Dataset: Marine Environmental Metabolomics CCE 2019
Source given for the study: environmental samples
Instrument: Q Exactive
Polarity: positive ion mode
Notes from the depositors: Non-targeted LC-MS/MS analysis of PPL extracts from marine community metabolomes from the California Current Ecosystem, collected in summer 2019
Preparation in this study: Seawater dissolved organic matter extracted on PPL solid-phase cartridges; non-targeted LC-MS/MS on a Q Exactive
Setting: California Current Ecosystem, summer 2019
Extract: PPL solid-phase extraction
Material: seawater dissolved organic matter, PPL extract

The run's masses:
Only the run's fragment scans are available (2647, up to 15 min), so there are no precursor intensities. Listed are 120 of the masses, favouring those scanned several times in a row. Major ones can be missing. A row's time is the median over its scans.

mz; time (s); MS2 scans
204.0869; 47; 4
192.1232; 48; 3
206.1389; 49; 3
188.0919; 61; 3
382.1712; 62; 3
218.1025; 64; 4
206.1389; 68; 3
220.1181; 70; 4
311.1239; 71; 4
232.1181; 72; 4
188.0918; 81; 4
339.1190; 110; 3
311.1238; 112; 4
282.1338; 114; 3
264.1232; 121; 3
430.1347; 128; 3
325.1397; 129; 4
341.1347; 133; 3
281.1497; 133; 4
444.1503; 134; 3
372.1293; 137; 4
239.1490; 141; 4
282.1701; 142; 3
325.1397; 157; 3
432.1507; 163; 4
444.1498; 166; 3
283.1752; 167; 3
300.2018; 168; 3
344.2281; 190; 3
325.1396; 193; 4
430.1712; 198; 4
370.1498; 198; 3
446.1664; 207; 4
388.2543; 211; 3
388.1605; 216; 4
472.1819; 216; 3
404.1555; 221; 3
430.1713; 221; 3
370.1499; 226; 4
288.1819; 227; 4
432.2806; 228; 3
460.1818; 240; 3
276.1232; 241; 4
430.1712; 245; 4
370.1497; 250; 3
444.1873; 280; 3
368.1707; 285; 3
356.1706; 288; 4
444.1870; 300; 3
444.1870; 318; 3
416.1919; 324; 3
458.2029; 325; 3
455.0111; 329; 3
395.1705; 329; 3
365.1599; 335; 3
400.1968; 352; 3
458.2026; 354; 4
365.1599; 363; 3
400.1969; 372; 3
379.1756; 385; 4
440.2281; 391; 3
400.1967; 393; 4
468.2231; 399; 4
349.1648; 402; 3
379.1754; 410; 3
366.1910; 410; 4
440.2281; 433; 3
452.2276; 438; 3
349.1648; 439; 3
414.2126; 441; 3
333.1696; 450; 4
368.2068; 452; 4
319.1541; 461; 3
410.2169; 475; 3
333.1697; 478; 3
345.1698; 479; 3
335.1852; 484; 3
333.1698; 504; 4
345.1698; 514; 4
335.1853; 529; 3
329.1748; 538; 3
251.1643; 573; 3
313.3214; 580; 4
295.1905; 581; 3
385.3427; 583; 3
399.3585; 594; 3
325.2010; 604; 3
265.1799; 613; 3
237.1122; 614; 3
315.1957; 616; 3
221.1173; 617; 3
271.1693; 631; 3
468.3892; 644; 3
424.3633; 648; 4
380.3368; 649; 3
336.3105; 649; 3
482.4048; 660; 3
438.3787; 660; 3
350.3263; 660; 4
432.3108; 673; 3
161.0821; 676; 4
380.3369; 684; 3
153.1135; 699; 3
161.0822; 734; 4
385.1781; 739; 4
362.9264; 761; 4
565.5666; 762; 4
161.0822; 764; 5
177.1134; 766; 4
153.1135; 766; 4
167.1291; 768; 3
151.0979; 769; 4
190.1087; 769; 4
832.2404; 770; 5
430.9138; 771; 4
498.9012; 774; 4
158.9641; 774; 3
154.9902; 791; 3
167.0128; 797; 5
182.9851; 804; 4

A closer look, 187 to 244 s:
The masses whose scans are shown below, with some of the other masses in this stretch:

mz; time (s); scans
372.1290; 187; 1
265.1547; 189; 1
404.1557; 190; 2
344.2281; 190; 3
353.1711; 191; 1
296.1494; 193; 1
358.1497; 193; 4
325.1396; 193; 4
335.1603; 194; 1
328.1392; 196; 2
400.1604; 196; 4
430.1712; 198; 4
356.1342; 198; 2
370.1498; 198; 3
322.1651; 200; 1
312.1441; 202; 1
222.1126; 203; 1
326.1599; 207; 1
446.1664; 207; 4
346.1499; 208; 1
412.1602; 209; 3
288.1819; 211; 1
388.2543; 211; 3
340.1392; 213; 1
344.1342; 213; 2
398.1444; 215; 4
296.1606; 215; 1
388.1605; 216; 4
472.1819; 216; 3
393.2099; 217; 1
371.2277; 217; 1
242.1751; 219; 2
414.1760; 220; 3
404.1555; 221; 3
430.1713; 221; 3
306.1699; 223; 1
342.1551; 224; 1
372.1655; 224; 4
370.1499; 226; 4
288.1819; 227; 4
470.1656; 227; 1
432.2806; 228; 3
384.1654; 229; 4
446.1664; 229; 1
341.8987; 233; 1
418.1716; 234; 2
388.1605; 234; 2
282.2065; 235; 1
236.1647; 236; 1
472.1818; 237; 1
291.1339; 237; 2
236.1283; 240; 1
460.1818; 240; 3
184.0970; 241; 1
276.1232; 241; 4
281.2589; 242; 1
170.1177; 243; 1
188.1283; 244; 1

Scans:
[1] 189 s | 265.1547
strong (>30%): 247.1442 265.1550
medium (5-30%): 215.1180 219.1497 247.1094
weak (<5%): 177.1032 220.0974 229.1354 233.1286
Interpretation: The ion is C14H21N2O3+.
Fragment ions: 265.1550 C14H21N2O3+ (precursor); 247.1442 C14H19N2O2+ (loss of H2O); 233.1286 C13H17N2O2+ (loss of CH4O); 219.1497 C13H19N2O+ (loss of CH2O2); 215.1180 C13H15N2O+

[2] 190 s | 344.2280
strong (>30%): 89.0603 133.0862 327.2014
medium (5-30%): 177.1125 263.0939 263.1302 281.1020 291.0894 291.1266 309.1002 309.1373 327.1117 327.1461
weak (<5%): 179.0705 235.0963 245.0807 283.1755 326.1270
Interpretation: heptaethylene glycol, OCCOCCOCCOCCOCCOCCOCCO or a close isomer (C14H30O8, [M+NH4]+).
Fragment ions: 327.2014 C14H31O8+ (loss of NH3); 179.0705 C10H11O3+; 177.1125 C8H17O4+; 89.0603 C4H9O2+
Chance of each structure for C14H30O8 [M+NH4]+: heptaethylene glycol, OCCOCCOCCOCCOCCOCCOCCO (15%); not listed (85%)

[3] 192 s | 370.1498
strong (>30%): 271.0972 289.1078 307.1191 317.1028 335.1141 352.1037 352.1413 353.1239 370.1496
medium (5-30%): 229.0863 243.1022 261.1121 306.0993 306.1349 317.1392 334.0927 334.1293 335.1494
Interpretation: The ion is C17H24NO8+.
Fragment ions: 370.1496 C17H24NO8+ (precursor); 353.1239 C17H21O8+ (loss of NH3); 352.1413 C17H22NO7+ (loss of H2O); 335.1141 C17H19O7+ (loss of H2O + NH3); 334.1293 C17H20NO6+ (loss of 2 H2O); 317.1028 C17H17O6+ (loss of 2 H2O + NH3); 307.1191 C16H19O6+ (loss of CH5NO2); 306.1349 C16H20NO5+ (loss of CH2O2 + H2O); 306.0993 C15H16NO6+; 289.1078 C16H17O5+; 271.0972 C16H15O4+; 243.1022 C15H15O3+; 229.0863 C14H13O3+

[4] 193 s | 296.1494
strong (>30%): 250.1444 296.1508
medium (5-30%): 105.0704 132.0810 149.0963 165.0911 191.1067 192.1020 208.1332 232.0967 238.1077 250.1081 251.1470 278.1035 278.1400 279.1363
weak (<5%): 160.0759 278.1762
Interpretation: Likely formula C15H21NO5 ([M+H]+, ion C15H22NO5+).
Fragment ions: 296.1508 C15H22NO5+ (precursor); 278.1400 C15H20NO4+ (loss of H2O); 250.1444 C14H20NO3+ (loss of CH2O2); 250.1081 C13H16NO4+ (loss of C2H6O); 238.1077 C12H16NO4+ (loss of C3H6O); 232.0967 C13H14NO3+; 208.1332 C12H18NO2+ (loss of C3H4O3); 192.1020 C11H14NO2+; 191.1067 C12H15O2+; 165.0911 C10H13O2+; 160.0759 C10H10NO+; 149.0963 C10H13O+; 132.0810 C9H10N+; 105.0704 C8H9+

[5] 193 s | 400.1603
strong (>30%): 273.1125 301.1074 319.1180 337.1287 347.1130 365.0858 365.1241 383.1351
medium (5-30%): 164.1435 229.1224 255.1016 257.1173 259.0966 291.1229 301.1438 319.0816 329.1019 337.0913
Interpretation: The ion is C18H26NO9+.
Fragment ions: 383.1351 C18H23O9+ (loss of NH3); 365.1241 C18H21O8+ (loss of H2O + NH3); 347.1130 C18H19O7+ (loss of 2 H2O + NH3); 337.1287 C17H21O7+ (loss of CH5NO2); 319.1180 C17H19O6+; 319.0816 C16H15O7+; 301.1074 C17H17O5+; 291.1229 C16H19O5+; 273.1125 C16H17O4+; 259.0966 C15H15O4+; 257.1173 C16H17O3+; 255.1016 C16H15O3+; 229.1224 C15H17O2+; 164.1435 C11H18N+

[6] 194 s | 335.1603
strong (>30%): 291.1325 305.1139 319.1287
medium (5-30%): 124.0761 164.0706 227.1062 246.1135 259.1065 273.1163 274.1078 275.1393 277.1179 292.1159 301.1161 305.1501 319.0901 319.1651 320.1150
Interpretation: Mass differences fit CH2O to 305.1501, C2H4O2 to 275.1393. Low-mass fragments fit 124.0761 C7H10NO+.

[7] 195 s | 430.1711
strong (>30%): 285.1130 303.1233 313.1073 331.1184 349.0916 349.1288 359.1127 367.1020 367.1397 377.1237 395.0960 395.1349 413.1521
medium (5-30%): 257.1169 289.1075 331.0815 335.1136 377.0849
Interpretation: Likely formula C19H24O10 ([M+NH4]+, ion C19H28NO10+).
Fragment ions: 395.1349 C19H23O9+ (loss of H2O + NH3); 377.1237 C19H21O8+ (loss of 2 H2O + NH3); 367.1397 C18H23O8+ (loss of CH5NO2); 359.1127 C19H19O7+; 349.1288 C18H21O7+; 335.1136 C17H19O7+; 331.1184 C18H19O6+; 331.0815 C17H15O7+; 313.1073 C18H17O5+; 303.1233 C17H19O5+; 289.1075 C16H17O5+; 285.1130 C17H17O4+

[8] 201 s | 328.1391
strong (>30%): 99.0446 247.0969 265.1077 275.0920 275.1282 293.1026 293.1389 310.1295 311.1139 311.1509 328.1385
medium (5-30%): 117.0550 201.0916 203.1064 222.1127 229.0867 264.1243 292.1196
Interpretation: The ion is C15H22NO7+.
Fragment ions: 328.1385 C15H22NO7+ (precursor); 311.1139 C15H19O7+ (loss of NH3); 310.1295 C15H20NO6+ (loss of H2O); 293.1026 C15H17O6+ (loss of H2O + NH3); 292.1196 C15H18NO5+ (loss of 2 H2O); 275.0920 C15H15O5+ (loss of 2 H2O + NH3); 265.1077 C14H17O5+ (loss of CH5NO2); 264.1243 C14H18NO4+ (loss of CH2O2 + H2O); 247.0969 C14H15O4+; 229.0867 C14H13O3+; 222.1127 C12H16NO3+; 201.0916 C13H13O2+; 117.0550 C5H9O3+; 99.0446 C5H7O2+

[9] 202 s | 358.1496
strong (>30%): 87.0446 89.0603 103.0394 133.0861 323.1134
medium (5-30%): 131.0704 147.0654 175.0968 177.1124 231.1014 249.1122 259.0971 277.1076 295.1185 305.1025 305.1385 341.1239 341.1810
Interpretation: The ion is C16H24NO8+.
Fragment ions: 341.1239 C16H21O8+ (loss of NH3); 323.1134 C16H19O7+ (loss of H2O + NH3); 305.1025 C16H17O6+ (loss of 2 H2O + NH3); 295.1185 C15H19O6+ (loss of CH5NO2); 277.1076 C15H17O5+; 259.0971 C15H15O4+; 249.1122 C14H17O4+; 177.1124 C8H17O4+; 175.0968 C8H15O4+; 147.0654 C6H11O4+; 131.0704 C6H11O3+; 103.0394 C4H7O3+; 89.0603 C4H9O2+; 87.0446 C4H7O2+

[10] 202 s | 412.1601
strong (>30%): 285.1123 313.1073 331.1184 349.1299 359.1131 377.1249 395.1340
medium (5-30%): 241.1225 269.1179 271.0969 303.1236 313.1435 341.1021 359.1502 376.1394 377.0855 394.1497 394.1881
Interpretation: The ion is C19H26NO9+.
Fragment ions: 395.1340 C19H23O9+ (loss of NH3); 377.1249 C19H21O8+ (loss of H2O + NH3); 376.1394 C19H22NO7+ (loss of 2 H2O); 359.1131 C19H19O7+ (loss of 2 H2O + NH3); 349.1299 C18H21O7+ (loss of CH5NO2); 341.1021 C19H17O6+; 331.1184 C18H19O6+; 313.1073 C18H17O5+; 303.1236 C17H19O5+; 285.1123 C17H17O4+; 271.0969 C16H15O4+; 269.1179 C17H17O3+; 241.1225 C16H17O2+

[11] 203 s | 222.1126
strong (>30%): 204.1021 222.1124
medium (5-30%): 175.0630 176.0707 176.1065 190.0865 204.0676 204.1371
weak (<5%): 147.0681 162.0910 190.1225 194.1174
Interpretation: Likely formula C12H15NO3 ([M+H]+, ion C12H16NO3+).
Fragment ions: 222.1124 C12H16NO3+ (precursor); 204.1021 C12H14NO2+ (loss of H2O); 190.0865 C11H12NO2+ (loss of CH4O); 176.0707 C10H10NO2+ (loss of C2H6O); 175.0630 C10H9NO2+•

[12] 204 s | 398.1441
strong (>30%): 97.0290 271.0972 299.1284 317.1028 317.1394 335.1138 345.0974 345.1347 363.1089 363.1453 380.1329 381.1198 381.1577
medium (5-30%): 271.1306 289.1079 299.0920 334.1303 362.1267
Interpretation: The ion is C18H24NO9+.
Fragment ions: 381.1198 C18H21O9+ (loss of NH3); 363.1089 C18H19O8+ (loss of H2O + NH3); 345.0974 C18H17O7+ (loss of 2 H2O + NH3); 335.1138 C17H19O7+ (loss of CH5NO2); 334.1303 C17H20NO6+ (loss of CH2O2 + H2O); 317.1028 C17H17O6+; 299.0920 C17H15O5+; 289.1079 C16H17O5+; 271.0972 C16H15O4+; 97.0290 C5H5O2+

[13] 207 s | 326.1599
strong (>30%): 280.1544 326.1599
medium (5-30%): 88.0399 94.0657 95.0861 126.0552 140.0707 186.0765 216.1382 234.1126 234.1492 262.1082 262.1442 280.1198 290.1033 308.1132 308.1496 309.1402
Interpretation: Likely formula C16H23NO6 ([M+H]+, ion C16H24NO6+).
Fragment ions: 326.1599 C16H24NO6+ (precursor); 308.1496 C16H22NO5+ (loss of H2O); 280.1544 C15H22NO4+ (loss of CH2O2); 280.1198 C14H18NO5+ (loss of C2H6O); 262.1442 C15H20NO3+ (loss of CH2O2 + H2O); 262.1082 C14H16NO4+; 234.1492 C14H20NO2+ (loss of C2H4O4); 234.1126 C13H16NO3+ (loss of C3H8O3); 216.1382 C14H18NO+; 186.0765 C8H12NO4+; 140.0707 C7H10NO2+; 126.0552 C6H8NO2+; 95.0861 C7H11+; 94.0657 C6H8N+; 88.0399 C3H6NO2+

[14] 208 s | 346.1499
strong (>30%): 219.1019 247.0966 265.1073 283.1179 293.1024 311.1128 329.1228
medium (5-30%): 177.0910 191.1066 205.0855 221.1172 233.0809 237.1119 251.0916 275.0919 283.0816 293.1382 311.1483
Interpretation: Likely formula C15H20O8 ([M+NH4]+, ion C15H24NO8+).
Fragment ions: 311.1128 C15H19O7+ (loss of H2O + NH3); 293.1024 C15H17O6+ (loss of 2 H2O + NH3); 283.1179 C14H19O6+ (loss of CH5NO2); 283.0816 C13H15O7+; 275.0919 C15H15O5+; 265.1073 C14H17O5+; 251.0916 C13H15O5+; 247.0966 C14H15O4+; 233.0809 C13H13O4+; 221.1172 C13H17O3+; 219.1019 C13H15O3+; 191.1066 C12H15O2+; 177.0910 C11H13O2+

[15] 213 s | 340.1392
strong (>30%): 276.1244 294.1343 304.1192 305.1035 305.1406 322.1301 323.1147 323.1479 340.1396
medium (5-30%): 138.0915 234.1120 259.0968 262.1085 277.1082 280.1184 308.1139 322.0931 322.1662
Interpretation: The ion is C16H22NO7+.
Fragment ions: 340.1396 C16H22NO7+ (precursor); 323.1147 C16H19O7+ (loss of NH3); 322.1301 C16H20NO6+ (loss of H2O); 308.1139 C15H18NO6+ (loss of CH4O); 305.1035 C16H17O6+ (loss of H2O + NH3); 304.1192 C16H18NO5+ (loss of 2 H2O); 294.1343 C15H20NO5+ (loss of CH2O2); 280.1184 C14H18NO5+ (loss of C2H4O2); 277.1082 C15H17O5+ (loss of CH5NO2); 276.1244 C15H18NO4+ (loss of CH2O2 + H2O); 262.1085 C14H16NO4+ (loss of C2H6O3); 259.0968 C15H15O4+; 138.0915 C8H12NO+

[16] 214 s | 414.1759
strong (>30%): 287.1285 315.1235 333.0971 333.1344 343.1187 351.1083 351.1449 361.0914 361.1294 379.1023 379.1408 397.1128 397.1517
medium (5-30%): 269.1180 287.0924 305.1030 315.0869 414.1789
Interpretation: Likely formula C19H24O9 ([M+NH4]+, ion C19H28NO9+).
Fragment ions: 414.1789 C19H28NO9+ (precursor); 397.1517 C19H25O9+ (loss of NH3); 379.1408 C19H23O8+ (loss of H2O + NH3); 361.1294 C19H21O7+ (loss of 2 H2O + NH3); 351.1449 C18H23O7+ (loss of CH5NO2); 351.1083 C17H19O8+; 343.1187 C19H19O6+; 333.1344 C18H21O6+; 333.0971 C17H17O7+; 315.1235 C18H19O5+; 315.0869 C17H15O6+; 305.1030 C16H17O6+; 287.1285 C17H19O4+; 287.0924 C16H15O5+; 269.1180 C17H17O3+

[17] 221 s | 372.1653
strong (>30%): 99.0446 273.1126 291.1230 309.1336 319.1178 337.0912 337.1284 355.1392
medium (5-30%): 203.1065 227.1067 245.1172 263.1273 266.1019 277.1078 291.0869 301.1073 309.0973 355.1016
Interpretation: Likely formula C17H22O8 ([M+NH4]+, ion C17H26NO8+).
Fragment ions: 355.1392 C17H23O8+ (loss of NH3); 337.1284 C17H21O7+ (loss of H2O + NH3); 319.1178 C17H19O6+ (loss of 2 H2O + NH3); 309.1336 C16H21O6+ (loss of CH5NO2); 309.0973 C15H17O7+; 301.1073 C17H17O5+; 291.1230 C16H19O5+; 291.0869 C15H15O6+; 277.1078 C15H17O5+; 273.1126 C16H17O4+; 245.1172 C15H17O3+; 227.1067 C15H15O2+; 203.1065 C13H15O2+; 99.0446 C5H7O2+

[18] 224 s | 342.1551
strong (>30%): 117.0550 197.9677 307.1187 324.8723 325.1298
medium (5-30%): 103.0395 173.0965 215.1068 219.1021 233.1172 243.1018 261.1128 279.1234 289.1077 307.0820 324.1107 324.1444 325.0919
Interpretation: Likely formula C16H20O7 ([M+NH4]+, ion C16H24NO7+).
Fragment ions: 325.1298 C16H21O7+ (loss of NH3); 324.1444 C16H22NO6+ (loss of H2O); 307.1187 C16H19O6+ (loss of H2O + NH3); 289.1077 C16H17O5+ (loss of 2 H2O + NH3); 279.1234 C15H19O5+ (loss of CH5NO2); 261.1128 C15H17O4+; 243.1018 C15H15O3+; 233.1172 C14H17O3+; 219.1021 C13H15O3+; 215.1068 C14H15O2+; 173.0965 C12H13O+; 117.0550 C5H9O3+; 103.0395 C4H7O3+

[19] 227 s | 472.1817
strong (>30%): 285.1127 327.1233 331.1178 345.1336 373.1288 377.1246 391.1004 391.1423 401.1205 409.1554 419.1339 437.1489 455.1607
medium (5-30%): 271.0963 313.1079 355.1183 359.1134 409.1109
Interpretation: Likely formula C21H26O11 ([M+NH4]+, ion C21H30NO11+).
Fragment ions: 419.1339 C21H23O9+ (loss of 2 H2O + NH3); 377.1246 C19H21O8+; 373.1288 C20H21O7+; 359.1134 C19H19O7+; 355.1183 C20H19O6+; 345.1336 C19H21O6+; 331.1178 C18H19O6+; 327.1233 C19H19O5+; 313.1079 C18H17O5+

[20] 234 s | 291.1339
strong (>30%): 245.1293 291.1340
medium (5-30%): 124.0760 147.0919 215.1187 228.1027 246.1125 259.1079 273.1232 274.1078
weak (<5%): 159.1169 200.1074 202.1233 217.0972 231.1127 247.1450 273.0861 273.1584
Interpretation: The ion is C15H19N2O4+.
Fragment ions: 291.1340 C15H19N2O4+ (precursor); 274.1078 C15H16NO4+ (loss of NH3); 259.1079 C14H15N2O3+ (loss of CH4O); 247.1450 C14H19N2O2+ (loss of CO2); 246.1125 C14H16NO3+ (loss of CH3NO); 245.1293 C14H17N2O2+ (loss of CH2O2); 231.1127 C13H15N2O2+ (loss of C2H4O2); 228.1027 C14H14NO2+ (loss of CH5NO2); 217.0972 C12H13N2O2+ (loss of C3H6O2); 215.1187 C13H15N2O+ (loss of C2H4O3); 202.1233 C13H16NO+ (loss of C2H3NO3); 200.1074 C13H14NO+ (loss of C2H5NO3); 159.1169 C12H15+; 147.0919 C9H11N2+; 124.0760 C7H10NO+

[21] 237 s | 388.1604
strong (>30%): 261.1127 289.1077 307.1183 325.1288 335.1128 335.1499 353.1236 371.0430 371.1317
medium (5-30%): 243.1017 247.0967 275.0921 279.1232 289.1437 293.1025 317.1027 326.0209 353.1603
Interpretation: Likely formula C17H22O9 ([M+NH4]+, ion C17H26NO9+). Class: Prenol lipids.
Fragment ions: 353.1236 C17H21O8+ (loss of H2O + NH3); 335.1128 C17H19O7+ (loss of 2 H2O + NH3); 325.1288 C16H21O7+ (loss of CH5NO2); 317.1027 C17H17O6+; 307.1183 C16H19O6+; 293.1025 C15H17O6+; 289.1077 C16H17O5+; 279.1232 C15H19O5+; 275.0921 C15H15O5+; 261.1127 C15H17O4+; 247.0967 C14H15O4+; 243.1017 C15H15O3+

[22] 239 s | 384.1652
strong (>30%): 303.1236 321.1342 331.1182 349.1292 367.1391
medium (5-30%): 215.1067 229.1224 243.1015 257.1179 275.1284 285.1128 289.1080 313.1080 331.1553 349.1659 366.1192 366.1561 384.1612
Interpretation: The ion is C18H26NO8+.
Fragment ions: 367.1391 C18H23O8+ (loss of NH3); 366.1561 C18H24NO7+ (loss of H2O); 349.1292 C18H21O7+ (loss of H2O + NH3); 331.1182 C18H19O6+ (loss of 2 H2O + NH3); 321.1342 C17H21O6+ (loss of CH5NO2); 313.1080 C18H17O5+; 303.1236 C17H19O5+; 289.1080 C16H17O5+; 285.1128 C17H17O4+; 275.1284 C16H19O4+; 257.1179 C16H17O3+; 243.1015 C15H15O3+; 229.1224 C15H17O2+; 215.1067 C14H15O2+

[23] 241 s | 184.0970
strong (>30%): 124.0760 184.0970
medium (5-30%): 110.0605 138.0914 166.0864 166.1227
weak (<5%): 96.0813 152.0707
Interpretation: The ion is C9H14NO3+.
Fragment ions: 184.0970 C9H14NO3+ (precursor); 166.0864 C9H12NO2+ (loss of H2O); 138.0914 C8H12NO+ (loss of CH2O2); 124.0760 C7H10NO+ (loss of C2H4O2); 110.0605 C6H8NO+ (loss of C3H6O2)

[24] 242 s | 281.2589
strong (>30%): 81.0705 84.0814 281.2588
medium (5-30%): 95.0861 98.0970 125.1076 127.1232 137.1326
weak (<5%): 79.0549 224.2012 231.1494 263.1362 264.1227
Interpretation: The ion is C17H33N2O+.
Fragment ions: 281.2588 C17H33N2O+ (precursor); 137.1326 C10H17+; 127.1232 C7H15N2+; 125.1076 C7H13N2+; 98.0970 C6H12N+; 95.0861 C7H11+; 84.0814 C5H10N+; 81.0705 C6H9+; 79.0549 C6H7+

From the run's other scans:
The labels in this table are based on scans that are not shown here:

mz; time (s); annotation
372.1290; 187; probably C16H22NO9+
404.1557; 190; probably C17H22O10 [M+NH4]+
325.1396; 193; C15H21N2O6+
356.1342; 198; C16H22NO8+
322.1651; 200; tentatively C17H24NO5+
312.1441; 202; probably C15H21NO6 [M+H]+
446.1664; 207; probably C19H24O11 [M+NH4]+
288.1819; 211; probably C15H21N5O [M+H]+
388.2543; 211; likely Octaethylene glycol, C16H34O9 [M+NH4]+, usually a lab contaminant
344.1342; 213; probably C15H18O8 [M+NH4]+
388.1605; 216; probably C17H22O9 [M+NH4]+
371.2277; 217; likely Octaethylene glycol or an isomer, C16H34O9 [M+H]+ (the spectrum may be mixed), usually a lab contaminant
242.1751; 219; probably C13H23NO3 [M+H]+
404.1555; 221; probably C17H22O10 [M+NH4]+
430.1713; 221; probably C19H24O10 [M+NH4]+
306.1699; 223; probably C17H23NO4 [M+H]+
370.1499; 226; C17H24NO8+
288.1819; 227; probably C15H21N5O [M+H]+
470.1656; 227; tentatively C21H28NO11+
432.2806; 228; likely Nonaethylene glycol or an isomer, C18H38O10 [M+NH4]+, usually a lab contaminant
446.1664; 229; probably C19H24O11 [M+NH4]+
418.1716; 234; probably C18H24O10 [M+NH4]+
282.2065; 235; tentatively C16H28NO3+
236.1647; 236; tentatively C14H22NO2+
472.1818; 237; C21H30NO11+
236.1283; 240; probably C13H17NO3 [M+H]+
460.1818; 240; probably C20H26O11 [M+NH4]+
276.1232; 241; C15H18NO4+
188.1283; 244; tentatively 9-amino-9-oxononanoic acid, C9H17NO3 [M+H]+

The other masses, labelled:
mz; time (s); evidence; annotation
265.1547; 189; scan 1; C14H21N2O3+
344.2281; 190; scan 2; heptaethylene glycol or an isomer, C14H30O8 [M+NH4]+, usually a lab contaminant
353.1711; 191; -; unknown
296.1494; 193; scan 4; probably C15H21NO5 [M+H]+
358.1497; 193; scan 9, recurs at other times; C16H24NO8+ (perhaps background, or a peak's tail)
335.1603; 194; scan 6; unknown
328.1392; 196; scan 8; C15H22NO7+
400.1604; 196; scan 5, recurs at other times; C18H26NO9+ (perhaps background, or a peak's tail)
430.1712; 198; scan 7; probably C19H24O10 [M+NH4]+
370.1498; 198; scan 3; C17H24NO8+
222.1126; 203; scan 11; probably C12H15NO3 [M+H]+
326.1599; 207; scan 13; probably C16H23NO6 [M+H]+
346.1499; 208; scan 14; probably C15H20O8 [M+NH4]+
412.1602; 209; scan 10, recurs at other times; C19H26NO9+ (perhaps background, or a peak's tail)
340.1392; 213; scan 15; C16H22NO7+
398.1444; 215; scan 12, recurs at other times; C18H24NO9+ (perhaps background, or a peak's tail)
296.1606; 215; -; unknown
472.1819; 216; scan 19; probably C21H26O11 [M+NH4]+
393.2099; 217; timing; probably [M+Na]+ of the molecule that gives 371.2277 (likely Octaethylene glycol or an isomer), usually a lab contaminant
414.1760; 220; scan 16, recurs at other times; probably C19H24O9 [M+NH4]+ (perhaps background, or a peak's tail)
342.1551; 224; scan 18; probably C16H20O7 [M+NH4]+
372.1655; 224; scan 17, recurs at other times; probably C17H22O8 [M+NH4]+ (perhaps background, or a peak's tail)
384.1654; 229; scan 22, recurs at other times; C18H26NO8+ (perhaps background, or a peak's tail)
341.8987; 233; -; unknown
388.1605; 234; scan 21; probably C17H22O9 [M+NH4]+
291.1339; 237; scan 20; C15H19N2O4+
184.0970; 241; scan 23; C9H14NO3+
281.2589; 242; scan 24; C17H33N2O+
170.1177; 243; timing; probably [M+H-H2O]+ of the molecule that gives 188.1283 (tentatively 9-amino-9-oxononanoic acid)

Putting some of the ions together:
- At 217 s, 2 masses probably come from one molecule, likely Octaethylene glycol or an isomer (C16H34O9), usually a lab contaminant: 371.2277 [M+H]+ and 393.2099 [M+Na]+.
- At 244 s, 2 masses probably come from one molecule, tentatively 9-amino-9-oxononanoic acid (C9H17NO3): 188.1283 [M+H]+ and 170.1177 [M+H-H2O]+.